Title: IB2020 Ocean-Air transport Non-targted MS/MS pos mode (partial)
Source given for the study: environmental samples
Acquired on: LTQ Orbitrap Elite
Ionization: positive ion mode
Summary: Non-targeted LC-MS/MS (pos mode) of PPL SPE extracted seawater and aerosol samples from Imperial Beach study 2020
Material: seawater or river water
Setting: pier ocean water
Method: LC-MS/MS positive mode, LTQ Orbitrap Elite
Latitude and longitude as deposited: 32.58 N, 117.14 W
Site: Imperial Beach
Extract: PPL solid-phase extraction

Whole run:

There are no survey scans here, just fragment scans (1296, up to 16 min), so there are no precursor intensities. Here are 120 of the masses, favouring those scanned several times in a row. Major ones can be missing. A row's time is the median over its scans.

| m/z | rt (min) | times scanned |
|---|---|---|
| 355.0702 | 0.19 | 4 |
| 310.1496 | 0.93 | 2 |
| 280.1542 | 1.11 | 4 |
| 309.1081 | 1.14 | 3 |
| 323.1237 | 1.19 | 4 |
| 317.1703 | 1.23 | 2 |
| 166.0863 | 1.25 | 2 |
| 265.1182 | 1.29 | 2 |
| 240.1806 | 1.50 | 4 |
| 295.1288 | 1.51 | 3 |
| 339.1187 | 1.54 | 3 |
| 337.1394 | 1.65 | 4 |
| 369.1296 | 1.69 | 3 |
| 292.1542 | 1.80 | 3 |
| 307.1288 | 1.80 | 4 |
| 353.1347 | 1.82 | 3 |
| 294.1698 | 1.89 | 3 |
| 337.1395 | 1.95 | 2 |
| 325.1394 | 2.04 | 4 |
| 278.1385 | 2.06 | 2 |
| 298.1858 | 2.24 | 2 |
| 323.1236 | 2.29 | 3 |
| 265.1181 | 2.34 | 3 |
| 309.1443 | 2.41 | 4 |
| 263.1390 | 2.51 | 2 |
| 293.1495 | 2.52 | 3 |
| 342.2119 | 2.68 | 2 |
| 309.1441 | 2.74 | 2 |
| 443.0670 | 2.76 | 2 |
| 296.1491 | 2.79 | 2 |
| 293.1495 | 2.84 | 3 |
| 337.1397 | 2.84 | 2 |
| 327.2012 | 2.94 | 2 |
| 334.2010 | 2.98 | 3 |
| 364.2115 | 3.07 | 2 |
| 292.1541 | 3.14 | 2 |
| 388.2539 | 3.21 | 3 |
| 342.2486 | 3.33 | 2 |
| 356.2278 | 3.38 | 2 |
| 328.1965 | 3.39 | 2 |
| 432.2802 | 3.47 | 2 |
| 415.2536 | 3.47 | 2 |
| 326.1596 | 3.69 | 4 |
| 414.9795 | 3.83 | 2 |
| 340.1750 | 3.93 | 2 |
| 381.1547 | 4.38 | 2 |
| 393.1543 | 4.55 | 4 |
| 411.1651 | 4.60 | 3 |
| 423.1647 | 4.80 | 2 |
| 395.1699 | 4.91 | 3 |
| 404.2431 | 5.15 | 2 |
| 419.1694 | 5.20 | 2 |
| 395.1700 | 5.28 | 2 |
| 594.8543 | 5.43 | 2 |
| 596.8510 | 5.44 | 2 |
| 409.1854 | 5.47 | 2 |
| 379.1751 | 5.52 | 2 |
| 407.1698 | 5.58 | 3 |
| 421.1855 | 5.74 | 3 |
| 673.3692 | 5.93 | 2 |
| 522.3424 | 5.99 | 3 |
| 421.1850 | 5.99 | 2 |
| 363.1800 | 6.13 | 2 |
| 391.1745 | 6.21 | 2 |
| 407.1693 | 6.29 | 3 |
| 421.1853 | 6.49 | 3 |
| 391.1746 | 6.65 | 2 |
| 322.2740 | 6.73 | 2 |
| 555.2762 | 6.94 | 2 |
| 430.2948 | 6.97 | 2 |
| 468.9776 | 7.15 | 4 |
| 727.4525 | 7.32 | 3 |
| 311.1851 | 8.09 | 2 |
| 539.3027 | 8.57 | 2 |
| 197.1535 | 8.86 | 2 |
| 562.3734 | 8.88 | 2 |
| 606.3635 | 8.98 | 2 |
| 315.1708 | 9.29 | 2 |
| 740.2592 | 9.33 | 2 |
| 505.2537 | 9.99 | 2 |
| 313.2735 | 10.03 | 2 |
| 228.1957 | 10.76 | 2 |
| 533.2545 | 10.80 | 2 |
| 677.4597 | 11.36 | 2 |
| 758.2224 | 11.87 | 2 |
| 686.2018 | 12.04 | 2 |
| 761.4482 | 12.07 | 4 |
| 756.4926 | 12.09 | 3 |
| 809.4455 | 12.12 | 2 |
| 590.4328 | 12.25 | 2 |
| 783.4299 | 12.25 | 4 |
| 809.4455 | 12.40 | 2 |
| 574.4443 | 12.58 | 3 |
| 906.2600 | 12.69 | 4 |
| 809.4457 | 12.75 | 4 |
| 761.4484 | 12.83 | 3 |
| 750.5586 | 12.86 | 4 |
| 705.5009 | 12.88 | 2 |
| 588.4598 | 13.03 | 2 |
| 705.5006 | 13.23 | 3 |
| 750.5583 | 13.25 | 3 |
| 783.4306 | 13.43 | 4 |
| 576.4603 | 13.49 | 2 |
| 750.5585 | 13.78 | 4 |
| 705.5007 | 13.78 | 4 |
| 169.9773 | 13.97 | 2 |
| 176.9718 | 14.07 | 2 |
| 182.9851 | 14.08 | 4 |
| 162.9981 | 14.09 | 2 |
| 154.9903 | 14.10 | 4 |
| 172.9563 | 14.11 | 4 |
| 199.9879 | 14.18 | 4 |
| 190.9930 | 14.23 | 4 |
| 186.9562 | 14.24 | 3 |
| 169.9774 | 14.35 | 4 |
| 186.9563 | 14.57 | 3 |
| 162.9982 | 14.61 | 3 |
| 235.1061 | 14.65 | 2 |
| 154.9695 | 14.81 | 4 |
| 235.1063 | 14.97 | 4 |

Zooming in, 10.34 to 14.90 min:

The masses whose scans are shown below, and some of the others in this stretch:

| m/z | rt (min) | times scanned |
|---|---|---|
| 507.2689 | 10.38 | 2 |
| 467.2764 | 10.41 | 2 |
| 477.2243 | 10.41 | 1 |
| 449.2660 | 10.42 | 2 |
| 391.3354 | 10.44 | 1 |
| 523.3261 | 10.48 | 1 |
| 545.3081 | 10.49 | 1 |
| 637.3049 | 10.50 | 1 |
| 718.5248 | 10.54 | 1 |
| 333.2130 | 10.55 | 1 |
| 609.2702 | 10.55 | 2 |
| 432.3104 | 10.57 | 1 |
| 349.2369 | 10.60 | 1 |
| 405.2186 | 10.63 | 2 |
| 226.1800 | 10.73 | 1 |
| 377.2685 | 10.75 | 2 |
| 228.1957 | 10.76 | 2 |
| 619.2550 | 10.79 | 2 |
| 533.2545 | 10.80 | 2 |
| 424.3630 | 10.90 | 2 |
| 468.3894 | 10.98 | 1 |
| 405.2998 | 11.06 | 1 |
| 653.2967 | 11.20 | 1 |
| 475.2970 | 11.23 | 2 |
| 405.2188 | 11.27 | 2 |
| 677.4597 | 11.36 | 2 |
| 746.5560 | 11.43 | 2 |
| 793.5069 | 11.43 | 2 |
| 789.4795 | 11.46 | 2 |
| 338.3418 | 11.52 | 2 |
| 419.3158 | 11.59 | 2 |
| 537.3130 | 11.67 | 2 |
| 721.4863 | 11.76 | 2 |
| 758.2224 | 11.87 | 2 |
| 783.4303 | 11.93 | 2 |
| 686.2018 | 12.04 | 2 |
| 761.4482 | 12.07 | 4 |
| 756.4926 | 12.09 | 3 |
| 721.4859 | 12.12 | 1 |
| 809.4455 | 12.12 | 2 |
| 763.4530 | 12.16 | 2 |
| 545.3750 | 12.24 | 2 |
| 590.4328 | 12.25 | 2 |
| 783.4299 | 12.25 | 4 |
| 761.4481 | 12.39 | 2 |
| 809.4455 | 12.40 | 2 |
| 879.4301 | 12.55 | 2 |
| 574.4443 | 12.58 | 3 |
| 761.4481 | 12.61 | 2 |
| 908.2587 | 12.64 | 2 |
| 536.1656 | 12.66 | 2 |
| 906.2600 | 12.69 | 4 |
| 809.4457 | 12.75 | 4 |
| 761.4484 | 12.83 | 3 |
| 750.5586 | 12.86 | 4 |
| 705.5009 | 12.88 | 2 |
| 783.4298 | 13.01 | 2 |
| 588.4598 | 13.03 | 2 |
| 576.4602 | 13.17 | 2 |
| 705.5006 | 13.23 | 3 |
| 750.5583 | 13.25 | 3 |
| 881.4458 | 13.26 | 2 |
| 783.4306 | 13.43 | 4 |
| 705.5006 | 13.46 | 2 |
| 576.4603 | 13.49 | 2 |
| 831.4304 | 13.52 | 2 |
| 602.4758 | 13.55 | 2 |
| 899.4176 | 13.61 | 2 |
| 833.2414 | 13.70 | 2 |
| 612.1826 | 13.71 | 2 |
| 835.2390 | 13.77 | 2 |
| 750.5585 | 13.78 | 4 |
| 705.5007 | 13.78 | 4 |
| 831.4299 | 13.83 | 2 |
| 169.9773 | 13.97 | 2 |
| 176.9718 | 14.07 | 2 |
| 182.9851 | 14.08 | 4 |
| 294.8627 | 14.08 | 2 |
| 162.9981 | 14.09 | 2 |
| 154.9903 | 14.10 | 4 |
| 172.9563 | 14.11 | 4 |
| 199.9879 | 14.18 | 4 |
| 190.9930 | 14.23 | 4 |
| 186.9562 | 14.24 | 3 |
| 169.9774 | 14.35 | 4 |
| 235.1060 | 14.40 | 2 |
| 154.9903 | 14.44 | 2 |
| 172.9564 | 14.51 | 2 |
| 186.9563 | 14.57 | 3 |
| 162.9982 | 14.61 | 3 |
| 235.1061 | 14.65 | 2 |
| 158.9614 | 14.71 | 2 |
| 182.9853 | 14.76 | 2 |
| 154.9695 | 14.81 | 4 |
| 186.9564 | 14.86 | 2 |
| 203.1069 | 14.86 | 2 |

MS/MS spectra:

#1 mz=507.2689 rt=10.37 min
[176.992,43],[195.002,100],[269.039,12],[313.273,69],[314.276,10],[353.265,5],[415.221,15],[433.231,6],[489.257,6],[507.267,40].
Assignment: [M+Na]+ of LPG 16:0, C22H45O9P.
Peak assignments:
m/z 176.992 C3H7NaO5P+
m/z 195.002 C3H9NaO6P+
m/z 269.039 C6H15NaO8P+
m/z 313.273 C19H37O3+
m/z 353.265 C19H38NaO4+
m/z 415.221 C19H37NaO6P+ (loss of C3H8O3)
m/z 433.231 C19H39NaO7P+ (loss of C3H6O2)
m/z 489.257 C22H43NaO8P+ (loss of H2O)
m/z 507.267 C22H45NaO9P+ (precursor)

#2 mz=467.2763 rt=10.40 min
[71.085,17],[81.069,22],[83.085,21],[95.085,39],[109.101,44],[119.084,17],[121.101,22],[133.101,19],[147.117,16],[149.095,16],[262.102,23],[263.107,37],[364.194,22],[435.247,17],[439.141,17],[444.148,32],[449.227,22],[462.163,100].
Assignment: Fragments with one fitting formula: 133.101 C10H13+, 121.101 C9H13+, 109.101 C8H13+, 95.085 C7H11+, 83.085 C6H11+, 81.069 C6H9+, 71.085 C5H11+.

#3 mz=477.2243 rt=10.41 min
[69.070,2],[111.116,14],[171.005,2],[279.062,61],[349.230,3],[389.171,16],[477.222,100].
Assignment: Tentatively CC(C)C(=O)OCC(C)(C)C(OC(=O)c1ccccc1C(=O)OCc1ccccc1)C(C)C or a related isomer (C27H34O6, [M+Na]+).
Peak assignments:
m/z 69.070 C5H9+
m/z 111.116 C8H15+
m/z 279.062 C15H12NaO4+
m/z 389.171 C23H26NaO4+ (loss of C4H8O2)
m/z 477.222 C27H34NaO6+ (precursor)

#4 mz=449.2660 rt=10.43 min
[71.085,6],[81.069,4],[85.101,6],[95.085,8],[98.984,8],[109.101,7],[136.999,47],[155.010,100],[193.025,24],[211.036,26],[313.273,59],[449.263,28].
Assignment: Fragments with one fitting formula: 109.101 C8H13+, 95.085 C7H11+, 85.101 C6H13+, 71.085 C5H11+. Formula candidates: C22H42O7P+ 0.47.

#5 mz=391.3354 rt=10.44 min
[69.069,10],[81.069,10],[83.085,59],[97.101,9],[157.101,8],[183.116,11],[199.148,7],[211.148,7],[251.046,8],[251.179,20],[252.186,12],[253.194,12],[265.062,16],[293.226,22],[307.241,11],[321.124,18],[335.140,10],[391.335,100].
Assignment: Tentative composition C29H43+.
Peak assignments:
m/z 69.069 C5H9+
m/z 81.069 C6H9+
m/z 83.085 C6H11+
m/z 97.101 C7H13+
m/z 157.101 C12H13+
m/z 183.116 C14H15+
m/z 199.148 C15H19+
m/z 211.148 C16H19+
m/z 251.179 C19H23+
m/z 252.186 C19H24+•
m/z 253.194 C19H25+
m/z 293.226 C22H29+ (loss of C7H14)
m/z 307.241 C23H31+ (loss of C6H12)
m/z 391.335 C29H43+ (precursor)

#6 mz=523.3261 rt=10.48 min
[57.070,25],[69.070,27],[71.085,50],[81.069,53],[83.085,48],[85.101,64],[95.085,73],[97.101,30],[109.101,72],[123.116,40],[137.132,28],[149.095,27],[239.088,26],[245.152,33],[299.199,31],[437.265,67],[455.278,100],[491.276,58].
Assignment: Tentative composition C29H47O8+.
Peak assignments:
m/z 57.070 C4H9+
m/z 69.070 C5H9+
m/z 71.085 C5H11+
m/z 81.069 C6H9+
m/z 83.085 C6H11+
m/z 85.101 C6H13+
m/z 95.085 C7H11+
m/z 97.101 C7H13+
m/z 109.101 C8H13+
m/z 123.116 C9H15+
m/z 137.132 C10H17+
m/z 149.095 C10H13O+
m/z 245.152 C16H21O2+
m/z 299.199 C20H27O2+
m/z 455.278 C28H39O5+

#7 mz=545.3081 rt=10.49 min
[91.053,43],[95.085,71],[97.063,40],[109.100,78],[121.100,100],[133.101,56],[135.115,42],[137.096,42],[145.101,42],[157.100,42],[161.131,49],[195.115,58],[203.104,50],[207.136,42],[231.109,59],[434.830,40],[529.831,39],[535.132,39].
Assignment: Tentative composition C29H46NaO8+. Another ion of the same compound would help confirm this.
Peak assignments:
m/z 91.053 C7H7+
m/z 95.085 C7H11+
m/z 97.063 C6H9O+
m/z 109.100 C8H13+
m/z 121.100 C9H13+
m/z 133.101 C10H13+
m/z 135.115 C10H15+
m/z 137.096 C9H13O+
m/z 145.101 C11H13+
m/z 157.100 C12H13+

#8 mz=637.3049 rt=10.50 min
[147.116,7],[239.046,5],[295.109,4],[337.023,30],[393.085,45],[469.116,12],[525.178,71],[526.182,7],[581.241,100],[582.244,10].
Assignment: Tentative composition C33H51O8P2+.
Peak assignments:
m/z 147.116 C11H15+
m/z 239.046 C11H12O4P+
m/z 295.109 C15H20O4P+
m/z 337.023 C11H15O8P2+
m/z 393.085 C15H23O8P2+
m/z 469.116 C21H27O8P2+
m/z 525.178 C25H35O8P2+
m/z 581.241 C29H43O8P2+ (loss of C4H8)
Structure candidates for C33H50O8P2 [M+H]+, most likely first:
CC(C)(C)c1ccc(OP2(=O)OCC3(CO2)COP(=O)(Oc2ccc(C(C)(C)C)cc2C(C)(C)C)OC3)c(C(C)(C)C)c1 (0.47)
something else (0.53)

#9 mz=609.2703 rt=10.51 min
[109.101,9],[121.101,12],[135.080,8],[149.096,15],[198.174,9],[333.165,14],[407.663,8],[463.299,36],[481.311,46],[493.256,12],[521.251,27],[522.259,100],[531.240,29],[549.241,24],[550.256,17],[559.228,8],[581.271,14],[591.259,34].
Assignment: Likely formula C35H36N4O6 ([M+H]+, ion C35H37N4O6+).

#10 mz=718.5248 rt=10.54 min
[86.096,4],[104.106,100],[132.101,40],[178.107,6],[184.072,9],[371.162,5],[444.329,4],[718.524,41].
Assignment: Tentative composition C42H72NO8+.
Peak assignments:
m/z 86.096 C5H12N+
m/z 104.106 C5H14NO+
m/z 132.101 C6H14NO2+
m/z 178.107 C7H16NO4+
m/z 371.162 C25H23O3+
m/z 444.329 C24H46NO6+
m/z 718.524 C42H72NO8+ (precursor)

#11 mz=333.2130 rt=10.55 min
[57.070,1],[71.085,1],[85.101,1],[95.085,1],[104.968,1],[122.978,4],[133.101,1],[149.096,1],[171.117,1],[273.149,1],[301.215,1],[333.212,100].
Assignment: Fragments with one fitting formula: 149.096 C10H13O+, 133.101 C10H13+, 95.085 C7H11+, 85.101 C6H13+, 71.085 C5H11+, 57.070 C4H9+.

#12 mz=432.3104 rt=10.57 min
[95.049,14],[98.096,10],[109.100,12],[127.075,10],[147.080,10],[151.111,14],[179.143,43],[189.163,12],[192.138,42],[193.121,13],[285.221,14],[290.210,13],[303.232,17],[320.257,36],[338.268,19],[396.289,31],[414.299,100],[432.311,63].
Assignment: Composition C26H42NO4+; not identified further.
Peak assignments:
m/z 95.049 C6H7O+
m/z 98.096 C6H12N+
m/z 109.100 C8H13+
m/z 127.075 C7H11O2+
m/z 147.080 C10H11O+
m/z 151.111 C10H15O+
m/z 179.143 C12H19O+
m/z 189.163 C14H21+
m/z 192.138 C12H18NO+
m/z 193.121 C12H17O2+
m/z 285.221 C20H29O+
m/z 290.210 C18H28NO2+
m/z 320.257 C20H34NO2+
m/z 338.268 C20H36NO3+ (loss of C6H6O)
m/z 396.289 C26H38NO2+ (loss of 2 H2O)
m/z 414.299 C26H40NO3+ (loss of H2O)
m/z 432.311 C26H42NO4+ (precursor)

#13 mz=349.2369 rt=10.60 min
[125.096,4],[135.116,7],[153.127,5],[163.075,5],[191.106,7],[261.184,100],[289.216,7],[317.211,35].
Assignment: Composition C21H33O4+; not identified further.
Peak assignments:
m/z 125.096 C8H13O+
m/z 135.116 C10H15+
m/z 153.127 C10H17O+
m/z 163.075 C10H11O2+
m/z 191.106 C12H15O2+
m/z 261.184 C17H25O2+ (loss of C4H8O2)
m/z 289.216 C19H29O2+ (loss of C2H4O2)
m/z 317.211 C20H29O3+ (loss of CH4O)

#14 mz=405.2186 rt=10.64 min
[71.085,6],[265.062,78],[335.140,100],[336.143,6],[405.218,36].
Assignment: Likely formula C23H33O4P ([M+H]+, ion C23H34O4P+).
Peak assignments:
m/z 71.085 C5H11+
m/z 265.062 C13H14O4P+
m/z 335.140 C18H24O4P+ (loss of C5H10)
m/z 405.218 C23H34O4P+ (precursor)
Structure candidates for C23H33O4P [M+H]+, most likely first:
CCC(C)(C)c1ccc(OP(=O)(OC)Oc2ccc(C(C)(C)CC)cc2)cc1 (in silico) (0.17)
something else (0.83)

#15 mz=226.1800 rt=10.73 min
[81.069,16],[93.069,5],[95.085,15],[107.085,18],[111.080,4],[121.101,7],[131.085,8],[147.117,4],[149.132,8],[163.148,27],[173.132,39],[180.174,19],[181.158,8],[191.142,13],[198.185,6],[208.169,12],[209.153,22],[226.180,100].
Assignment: Composition C13H24NO2+; not identified further.
Peak assignments:
m/z 81.069 C6H9+
m/z 93.069 C7H9+
m/z 95.085 C7H11+
m/z 107.085 C8H11+
m/z 111.080 C7H11O+
m/z 121.101 C9H13+
m/z 131.085 C10H11+
m/z 147.117 C11H15+
m/z 149.132 C11H17+ (loss of C2H7NO2)
m/z 163.148 C12H19+ (loss of CH5NO2)
m/z 173.132 C13H17+ (loss of 2 H2O + NH3)
m/z 180.174 C12H22N+ (loss of CH2O2)
m/z 181.158 C12H21O+ (loss of CH3NO)
m/z 191.142 C13H19O+ (loss of H2O + NH3)
m/z 198.185 C12H24NO+ (loss of CO)
m/z 208.169 C13H22NO+ (loss of H2O)
m/z 209.153 C13H21O2+ (loss of NH3)
m/z 226.180 C13H24NO2+ (precursor)

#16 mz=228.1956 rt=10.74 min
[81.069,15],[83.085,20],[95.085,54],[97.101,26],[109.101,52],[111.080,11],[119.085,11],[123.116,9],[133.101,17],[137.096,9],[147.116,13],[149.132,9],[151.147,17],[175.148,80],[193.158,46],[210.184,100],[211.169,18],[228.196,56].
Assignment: Composition C13H26NO2+; not identified further. Likely class: Fatty Acyls.
Peak assignments:
m/z 81.069 C6H9+
m/z 83.085 C6H11+
m/z 95.085 C7H11+
m/z 97.101 C7H13+
m/z 109.101 C8H13+
m/z 111.080 C7H11O+
m/z 119.085 C9H11+
m/z 123.116 C9H15+
m/z 133.101 C10H13+
m/z 147.116 C11H15+
m/z 149.132 C11H17+
m/z 151.147 C11H19+ (loss of C2H7NO2)
m/z 175.148 C13H19+ (loss of 2 H2O + NH3)
m/z 193.158 C13H21O+ (loss of H2O + NH3)
m/z 210.184 C13H24NO+ (loss of H2O)
m/z 211.169 C13H23O2+ (loss of NH3)
m/z 228.196 C13H26NO2+ (precursor)

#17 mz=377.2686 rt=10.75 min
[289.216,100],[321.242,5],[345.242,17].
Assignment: Tentative composition C23H37O4+.
Peak assignments:
m/z 289.216 C19H29O2+ (loss of C4H8O2)
m/z 321.242 C20H33O3+ (loss of C3H4O)
m/z 345.242 C22H33O3+ (loss of CH4O)

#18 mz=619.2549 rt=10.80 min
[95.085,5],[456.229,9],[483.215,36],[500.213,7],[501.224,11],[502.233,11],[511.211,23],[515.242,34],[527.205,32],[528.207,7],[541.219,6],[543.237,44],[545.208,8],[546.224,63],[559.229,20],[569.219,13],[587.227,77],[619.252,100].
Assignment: Likely formula C36H34N4O6 ([M+H]+, ion C36H35N4O6+). Likely class: Tetrapyrroles and derivatives.
Peak assignments:
m/z 95.085 C7H11+
m/z 456.229 C33H30NO+
m/z 527.205 C33H27N4O3+ (loss of C3H8O3)
m/z 543.237 C34H31N4O3+ (loss of C2H4O3)
m/z 546.224 C35H32NO5+ (loss of CH3N3O)
m/z 587.227 C35H31N4O5+ (loss of CH4O)
m/z 619.252 C36H35N4O6+ (precursor)

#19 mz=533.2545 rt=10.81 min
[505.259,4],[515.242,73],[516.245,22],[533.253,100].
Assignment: Tentative composition C33H33N4O3+.
Peak assignments:
m/z 515.242 C33H31N4O2+ (loss of H2O)
m/z 533.253 C33H33N4O3+ (precursor)

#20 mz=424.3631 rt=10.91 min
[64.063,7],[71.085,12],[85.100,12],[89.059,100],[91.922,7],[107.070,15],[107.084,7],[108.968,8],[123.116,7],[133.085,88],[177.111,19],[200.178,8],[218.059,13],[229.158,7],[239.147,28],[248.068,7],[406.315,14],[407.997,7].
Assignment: Tentatively Laureth-5, CCCCCCCCCCCCOCCOCCOCCOCCOCCO or a related isomer (C22H46O6, [M+NH4]+). Likely class: Organooxygen compounds.
Peak assignments:
m/z 71.085 C5H11+
m/z 85.100 C6H13+
m/z 107.070 C4H11O3+
m/z 107.084 C8H11+
m/z 123.116 C9H15+
m/z 239.147 C10H23O6+

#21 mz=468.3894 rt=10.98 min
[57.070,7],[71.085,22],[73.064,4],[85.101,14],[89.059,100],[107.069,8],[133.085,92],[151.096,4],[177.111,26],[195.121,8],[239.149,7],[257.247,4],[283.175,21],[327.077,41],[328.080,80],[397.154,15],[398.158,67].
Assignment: Likely formula C24H50O7 ([M+NH4]+, ion C24H54NO7+). Likely class: Organooxygen compounds.
Peak assignments:
m/z 57.070 C4H9+
m/z 71.085 C5H11+
m/z 73.064 C4H9O+
m/z 85.101 C6H13+
m/z 107.069 C4H11O3+
m/z 151.096 C6H15O4+
m/z 195.121 C8H19O5+
m/z 239.149 C10H23O6+
m/z 257.247 C16H33O2+
m/z 283.175 C12H27O7+
Structure candidates for C24H50O7 [M+NH4]+, most likely first:
Hexaethylene glycol monododecyl ether, CCCCCCCCCCCCOCCOCCOCCOCCOCCOCCO (0.48)
something else (0.52)

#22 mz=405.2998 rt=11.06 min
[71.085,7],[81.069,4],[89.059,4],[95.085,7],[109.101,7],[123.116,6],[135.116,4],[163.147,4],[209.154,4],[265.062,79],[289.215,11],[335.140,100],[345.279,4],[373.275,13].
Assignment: Fragments with one fitting formula: 123.116 C9H15+, 109.101 C8H13+, 95.085 C7H11+, 71.085 C5H11+.

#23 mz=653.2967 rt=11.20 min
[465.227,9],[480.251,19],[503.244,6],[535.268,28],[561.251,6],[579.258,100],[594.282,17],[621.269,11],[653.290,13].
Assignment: Likely formula C37H40N4O7 ([M+H]+, ion C37H41N4O7+). Likely class: Tetrapyrroles and derivatives.
Peak assignments:
m/z 480.251 C32H34NO3+
m/z 535.268 C33H35N4O3+
m/z 579.258 C34H35N4O5+ (loss of C3H6O2)
m/z 621.269 C36H37N4O6+ (loss of CH4O)
m/z 653.290 C37H41N4O7+ (precursor)
Structure candidates for C37H40N4O7 [M+H]+, most likely first:
C=Cc1c(C)c2cc3nc(c4c5nc(cc6[nH]c(cc1[nH]2)c(C)c6CC)C(C)=C5C(=O)OC4(OC)C(=O)OC)C(CCC(=O)OC)C3C (0.30)
C=Cc1c2[nH]c(c1C)C=C1N=C(C(=C(O)C(=O)OC)C3=NC(=CC4=NC(=C2)C(C)=C4CC)C(C)=C3C(=O)OC)C(CCC(=O)OC)C1C (0.24)
CCC1=C(C=O)c2cc3[nH]c(cc4nc(c5c6[nH]c(cc1n2)c(C)c6C(=O)C5(OC)C(=O)OC)C(CCC(=O)OC)C4C)c(C)c3CC (in silico) (0.03)
something else (0.43)

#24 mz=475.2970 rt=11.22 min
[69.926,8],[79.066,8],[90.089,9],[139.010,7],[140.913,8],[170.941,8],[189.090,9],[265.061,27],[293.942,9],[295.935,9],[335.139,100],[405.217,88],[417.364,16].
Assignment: Tentative composition C28H44O4P+. Likely class: Organic phosphoric acids and derivatives.
Peak assignments:
m/z 265.061 C13H14O4P+
m/z 335.139 C18H24O4P+
m/z 405.217 C23H34O4P+ (loss of C5H10)

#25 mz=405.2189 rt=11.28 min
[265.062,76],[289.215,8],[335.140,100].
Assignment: Likely formula C23H33O4P ([M+H]+, ion C23H34O4P+). Likely class: Organic phosphoric acids and derivatives.
Peak assignments:
m/z 265.062 C13H14O4P+
m/z 335.140 C18H24O4P+ (loss of C5H10)
Structure candidates for C23H33O4P [M+H]+, most likely first:
CCC(C)(C)c1ccc(OP(=O)(OC)Oc2ccc(C(C)(C)CC)cc2)cc1 (in silico) (0.17)
something else (0.83)

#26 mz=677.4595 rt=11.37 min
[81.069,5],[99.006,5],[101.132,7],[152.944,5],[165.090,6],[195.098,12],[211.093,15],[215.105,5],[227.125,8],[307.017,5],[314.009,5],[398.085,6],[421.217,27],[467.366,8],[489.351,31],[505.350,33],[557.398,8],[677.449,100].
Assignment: Tentative composition C37H66NaO9+.
Peak assignments:
m/z 81.069 C6H9+
m/z 99.006 C4H3O3+
m/z 101.132 C7H17+
m/z 165.090 C10H13O2+
m/z 195.098 C9H16NaO3+
m/z 211.093 C9H16NaO4+
m/z 215.105 C14H15O2+
m/z 227.125 C10H20NaO4+
m/z 421.217 C21H34NaO7+
m/z 505.350 C30H49O6+
m/z 677.449 C37H66NaO9+ (precursor)

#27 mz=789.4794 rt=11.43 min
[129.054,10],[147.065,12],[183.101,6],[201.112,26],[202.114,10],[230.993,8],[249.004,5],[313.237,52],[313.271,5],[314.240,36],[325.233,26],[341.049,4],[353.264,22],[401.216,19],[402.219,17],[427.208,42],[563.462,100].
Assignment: Tentatively the lipid SQDG 30:0 (C39H74O12S, [M+Na]+). This scan alone may not settle the call.
Peak assignments:
m/z 129.054 C6H9O3+
m/z 147.065 C6H11O4+
m/z 183.101 C10H15O3+
m/z 201.112 C10H17O4+
m/z 230.993 C6H8NaO6S+
m/z 249.004 C6H10NaO7S+
m/z 313.237 C18H33O4+
m/z 313.271 C19H37O3+
m/z 325.233 C17H34NaO4+
m/z 353.264 C19H38NaO4+
m/z 401.216 C20H33O8+
m/z 563.462 C33H64NaO5+

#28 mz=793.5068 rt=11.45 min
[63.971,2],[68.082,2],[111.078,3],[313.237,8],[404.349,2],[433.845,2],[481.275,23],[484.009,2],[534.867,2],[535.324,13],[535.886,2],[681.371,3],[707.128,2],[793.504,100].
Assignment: Likely formula C42H74O12 ([M+Na]+, ion C42H74NaO12+). Another ion of the same compound would help confirm this.
Peak assignments:
m/z 111.078 C5H12NaO+
m/z 313.237 C18H33O4+
m/z 481.275 C24H42NaO8+
m/z 535.324 C30H47O8+
m/z 793.504 C42H74NaO12+ (precursor)

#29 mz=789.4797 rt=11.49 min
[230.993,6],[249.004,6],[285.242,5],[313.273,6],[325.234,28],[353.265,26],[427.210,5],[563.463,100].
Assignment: Tentatively the lipid SQDG 30:0 (C39H74O12S, [M+Na]+).
Peak assignments:
m/z 230.993 C6H8NaO6S+
m/z 285.242 C17H33O3+
m/z 313.273 C19H37O3+
m/z 325.234 C17H34NaO4+
m/z 353.265 C19H38NaO4+
m/z 563.463 C33H64NaO5+

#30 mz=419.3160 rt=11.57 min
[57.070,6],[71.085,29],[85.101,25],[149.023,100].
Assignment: Formula candidates: C26H43O4+ 0.70. The first would be C26H42O4 as [M+H]+. If C26H43O4+: peaks explained: 149.023 C8H5O3+, 85.101 C6H13+, 71.085 C5H11+, 57.070 C4H9+. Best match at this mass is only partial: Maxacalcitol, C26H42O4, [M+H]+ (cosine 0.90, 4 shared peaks).

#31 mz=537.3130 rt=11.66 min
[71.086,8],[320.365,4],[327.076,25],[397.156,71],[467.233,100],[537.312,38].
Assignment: Likely formula C33H45O4P ([M+H]+, ion C33H46O4P+).
Peak assignments:
m/z 71.086 C5H11+
m/z 327.076 C18H16O4P+
m/z 397.156 C23H26O4P+
m/z 467.233 C28H36O4P+ (loss of C5H10)
m/z 537.312 C33H46O4P+ (precursor)
Structure candidates for C33H45O4P [M+H]+, most likely first:
tris[4-(2-methylbutan-2-yl)phenyl] phosphate, CCC(C)(C)c1ccc(OP(=O)(Oc2ccc(C(C)(C)CC)cc2)Oc2ccc(C(C)(C)CC)cc2)cc1 (0.49)
tris[2-(2-methylbutan-2-yl)phenyl] phosphate, CCC(C)(C)c1ccccc1OP(=O)(Oc1ccccc1C(C)(C)CC)Oc1ccccc1C(C)(C)CC (0.05)
something else (0.46)

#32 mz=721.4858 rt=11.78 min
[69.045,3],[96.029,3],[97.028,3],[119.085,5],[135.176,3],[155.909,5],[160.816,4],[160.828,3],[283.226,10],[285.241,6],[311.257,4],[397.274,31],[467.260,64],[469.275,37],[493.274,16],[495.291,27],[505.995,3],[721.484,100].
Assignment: Fragments with one fitting formula: 119.085 C9H11+, 97.028 C5H5O2+.

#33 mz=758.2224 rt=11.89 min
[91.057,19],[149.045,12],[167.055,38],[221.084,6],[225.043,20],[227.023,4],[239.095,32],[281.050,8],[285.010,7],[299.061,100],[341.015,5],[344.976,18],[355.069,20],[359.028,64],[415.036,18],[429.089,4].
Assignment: Likely siloxane background ion.

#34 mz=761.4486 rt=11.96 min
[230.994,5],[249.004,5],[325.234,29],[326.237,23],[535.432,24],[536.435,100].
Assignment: Tentative composition C37H70NaO12S+.
Peak assignments:
m/z 230.994 C8H7O6S+
m/z 249.004 C8H9O7S+
m/z 325.234 C17H34NaO4+

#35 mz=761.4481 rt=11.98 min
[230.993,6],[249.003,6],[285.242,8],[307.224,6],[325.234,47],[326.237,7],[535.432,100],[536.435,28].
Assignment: Tentatively the lipid SQDG 28:0 (C37H70O12S, [M+Na]+).
Peak assignments:
m/z 230.993 C6H8NaO6S+
m/z 249.003 C6H10NaO7S+
m/z 285.242 C17H33O3+
m/z 307.224 C17H32NaO3+
m/z 325.234 C17H34NaO4+
m/z 535.432 C31H60NaO5+

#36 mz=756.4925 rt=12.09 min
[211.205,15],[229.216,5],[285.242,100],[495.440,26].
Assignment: Comes out with scan 35, and the two masses fit one molecule, C37H70O12S, as [M+Na]+ there and [M+NH4]+ here. [M+NH4]+ of SQDG 14:0_14:0, C37H70O12S (rule-based lipid annotation).
Peak assignments:
m/z 211.205 C14H27O+
m/z 229.216 C14H29O2+
m/z 285.242 C17H33O3+
m/z 495.440 C31H59O4+

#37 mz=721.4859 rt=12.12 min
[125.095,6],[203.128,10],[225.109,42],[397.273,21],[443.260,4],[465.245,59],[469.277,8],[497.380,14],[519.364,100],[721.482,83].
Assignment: Likely formula C39H70O10 ([M+Na]+, ion C39H70NaO10+). Likely class: Glycerolipids.
Peak assignments:
m/z 125.095 C8H13O+
m/z 203.128 C10H19O4+
m/z 225.109 C10H18NaO4+
m/z 443.260 C21H40NaO8+
m/z 465.245 C23H38NaO8+
m/z 469.277 C25H41O8+
m/z 497.380 C27H54NaO6+
m/z 519.364 C29H52NaO6+
m/z 721.482 C39H70NaO10+ (precursor)
Structure candidates for C39H70O10 [M+Na]+, most likely first:
CCCCCCCCCCCCCCCC(=O)OCC(COC(=O)CCCCCCCC(=O)OC)OC(=O)CCCCCCCC(=O)OC (in silico) (0.16)
CCCCCCCCCCCCCCCC(=O)OC(COC(=O)CCCCCCCC(=O)OC)COC(=O)CCCCCCCC(=O)OC (in silico) (0.05)
something else (0.79)

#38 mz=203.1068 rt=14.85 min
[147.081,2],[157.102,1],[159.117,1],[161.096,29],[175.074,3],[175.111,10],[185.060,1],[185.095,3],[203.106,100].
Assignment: Tentative composition C13H15O2+. Another ion of the same compound would help confirm this.
Peak assignments:
m/z 147.081 C10H11O+ (loss of C3H4O)
m/z 161.096 C11H13O+ (loss of C2H2O)
m/z 175.074 C11H11O2+ (loss of C2H4)
m/z 175.111 C12H15O+ (loss of CO)
m/z 185.095 C13H13O+ (loss of H2O)
m/z 203.106 C13H15O2+ (precursor)

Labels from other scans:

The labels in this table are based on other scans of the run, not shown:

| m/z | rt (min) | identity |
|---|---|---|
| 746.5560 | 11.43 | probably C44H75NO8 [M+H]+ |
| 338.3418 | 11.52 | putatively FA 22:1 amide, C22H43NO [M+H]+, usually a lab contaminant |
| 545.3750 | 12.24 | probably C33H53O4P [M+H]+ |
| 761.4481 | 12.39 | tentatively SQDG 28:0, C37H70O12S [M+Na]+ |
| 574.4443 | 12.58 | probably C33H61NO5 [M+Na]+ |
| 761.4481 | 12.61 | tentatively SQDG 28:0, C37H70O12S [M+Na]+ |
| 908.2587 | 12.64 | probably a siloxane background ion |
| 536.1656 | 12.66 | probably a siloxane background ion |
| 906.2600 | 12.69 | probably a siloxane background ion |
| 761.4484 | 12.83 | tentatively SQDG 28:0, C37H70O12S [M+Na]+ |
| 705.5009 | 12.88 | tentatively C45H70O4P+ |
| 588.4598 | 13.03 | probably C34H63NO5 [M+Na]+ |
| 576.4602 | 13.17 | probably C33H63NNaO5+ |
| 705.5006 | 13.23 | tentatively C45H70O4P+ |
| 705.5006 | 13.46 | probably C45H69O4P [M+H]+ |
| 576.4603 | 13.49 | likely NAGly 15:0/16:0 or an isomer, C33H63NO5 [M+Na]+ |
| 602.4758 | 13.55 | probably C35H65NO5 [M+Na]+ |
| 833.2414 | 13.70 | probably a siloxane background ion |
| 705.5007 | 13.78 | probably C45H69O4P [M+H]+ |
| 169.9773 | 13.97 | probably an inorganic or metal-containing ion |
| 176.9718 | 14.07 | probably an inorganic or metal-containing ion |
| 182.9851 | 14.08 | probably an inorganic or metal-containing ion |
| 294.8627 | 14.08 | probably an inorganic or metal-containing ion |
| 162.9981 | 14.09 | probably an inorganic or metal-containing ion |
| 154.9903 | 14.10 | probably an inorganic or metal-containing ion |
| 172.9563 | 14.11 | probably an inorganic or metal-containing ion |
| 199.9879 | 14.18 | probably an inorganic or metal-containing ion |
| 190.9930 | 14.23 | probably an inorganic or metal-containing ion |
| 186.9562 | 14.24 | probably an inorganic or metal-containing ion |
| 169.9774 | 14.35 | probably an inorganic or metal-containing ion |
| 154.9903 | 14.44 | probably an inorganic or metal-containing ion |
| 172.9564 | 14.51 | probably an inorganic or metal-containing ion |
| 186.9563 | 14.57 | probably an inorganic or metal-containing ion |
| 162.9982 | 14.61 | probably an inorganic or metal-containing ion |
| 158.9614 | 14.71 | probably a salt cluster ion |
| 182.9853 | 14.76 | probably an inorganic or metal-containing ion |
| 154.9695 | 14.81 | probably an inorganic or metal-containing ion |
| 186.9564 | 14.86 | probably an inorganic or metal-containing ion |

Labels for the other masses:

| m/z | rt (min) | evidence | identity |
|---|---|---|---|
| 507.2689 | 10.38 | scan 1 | LPG 16:0, C22H45O9P [M+Na]+ |
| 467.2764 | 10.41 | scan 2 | unassigned |
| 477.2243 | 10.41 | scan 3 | tentatively CC(C)C(=O)OCC(C)(C)C(OC(=O)c1ccccc1C(=O)OCc1ccccc1)C(C)C or an isomer, C27H34O6 [M+Na]+, usually a lab contaminant |
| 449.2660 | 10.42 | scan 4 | unassigned |
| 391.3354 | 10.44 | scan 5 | tentatively C29H43+ |
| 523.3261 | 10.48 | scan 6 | tentatively C29H47O8+ |
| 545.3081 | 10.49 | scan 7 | tentatively C29H46NaO8+ |
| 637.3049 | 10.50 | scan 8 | tentatively C33H51O8P2+ |
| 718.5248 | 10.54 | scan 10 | tentatively C42H72NO8+ |
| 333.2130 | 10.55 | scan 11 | unassigned |
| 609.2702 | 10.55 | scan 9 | probably C35H36N4O6 [M+H]+ |
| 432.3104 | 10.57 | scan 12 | C26H42NO4+ |
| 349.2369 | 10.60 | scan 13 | C21H33O4+ |
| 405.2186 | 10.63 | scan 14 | probably C23H33O4P [M+H]+ |
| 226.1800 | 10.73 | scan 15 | C13H24NO2+ |
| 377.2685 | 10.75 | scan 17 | tentatively C23H37O4+ |
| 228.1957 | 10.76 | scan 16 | C13H26NO2+ |
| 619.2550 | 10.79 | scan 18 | probably C36H34N4O6 [M+H]+ |
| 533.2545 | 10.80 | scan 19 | tentatively C33H33N4O3+ |
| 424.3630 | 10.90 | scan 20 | tentatively Laureth-5 or an isomer, C22H46O6 [M+NH4]+, usually a lab contaminant |
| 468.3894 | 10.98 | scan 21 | probably C24H50O7 [M+NH4]+ |
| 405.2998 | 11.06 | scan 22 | unassigned |
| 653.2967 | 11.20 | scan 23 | probably C37H40N4O7 [M+H]+ |
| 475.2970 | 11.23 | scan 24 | tentatively C28H44O4P+ |
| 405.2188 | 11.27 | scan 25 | probably C23H33O4P [M+H]+ |
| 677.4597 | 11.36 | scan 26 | tentatively C37H66NaO9+ |
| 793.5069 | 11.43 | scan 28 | probably C42H74O12 [M+Na]+ |
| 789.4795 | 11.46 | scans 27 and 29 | tentatively SQDG 30:0, C39H74O12S [M+Na]+ |
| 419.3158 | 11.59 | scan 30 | unassigned |
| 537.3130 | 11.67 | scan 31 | probably C33H45O4P [M+H]+ |
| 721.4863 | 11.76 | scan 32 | unassigned |
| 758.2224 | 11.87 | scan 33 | probably a siloxane background ion |
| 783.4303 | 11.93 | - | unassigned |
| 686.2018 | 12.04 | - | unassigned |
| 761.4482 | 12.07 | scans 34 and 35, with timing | probably [M+Na]+ of the molecule that gives 756.4926 (SQDG 14:0_14:0) |
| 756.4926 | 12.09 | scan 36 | SQDG 14:0_14:0, C37H70O12S [M+NH4]+ |
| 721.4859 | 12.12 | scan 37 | probably C39H70O10 [M+Na]+ |
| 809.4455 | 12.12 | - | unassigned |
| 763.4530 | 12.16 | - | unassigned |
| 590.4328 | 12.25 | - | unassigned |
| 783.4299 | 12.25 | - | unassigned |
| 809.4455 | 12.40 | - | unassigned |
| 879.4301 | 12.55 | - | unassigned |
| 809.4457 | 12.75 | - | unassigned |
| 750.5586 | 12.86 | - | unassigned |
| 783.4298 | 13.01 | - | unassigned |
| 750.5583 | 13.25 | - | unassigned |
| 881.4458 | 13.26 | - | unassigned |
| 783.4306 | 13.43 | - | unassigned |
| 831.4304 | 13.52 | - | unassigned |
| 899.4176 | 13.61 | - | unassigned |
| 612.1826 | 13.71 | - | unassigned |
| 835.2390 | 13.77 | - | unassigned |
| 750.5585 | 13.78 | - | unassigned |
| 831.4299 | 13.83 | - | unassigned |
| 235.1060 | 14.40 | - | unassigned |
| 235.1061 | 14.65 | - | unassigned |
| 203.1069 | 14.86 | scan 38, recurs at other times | tentatively C13H15O2+ (perhaps background, or a peak's tail) |

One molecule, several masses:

- At 12.09 min, 2 masses probably come from one molecule, SQDG 14:0_14:0 (C37H70O12S): 756.4926 [M+NH4]+ and 761.4482 [M+Na]+.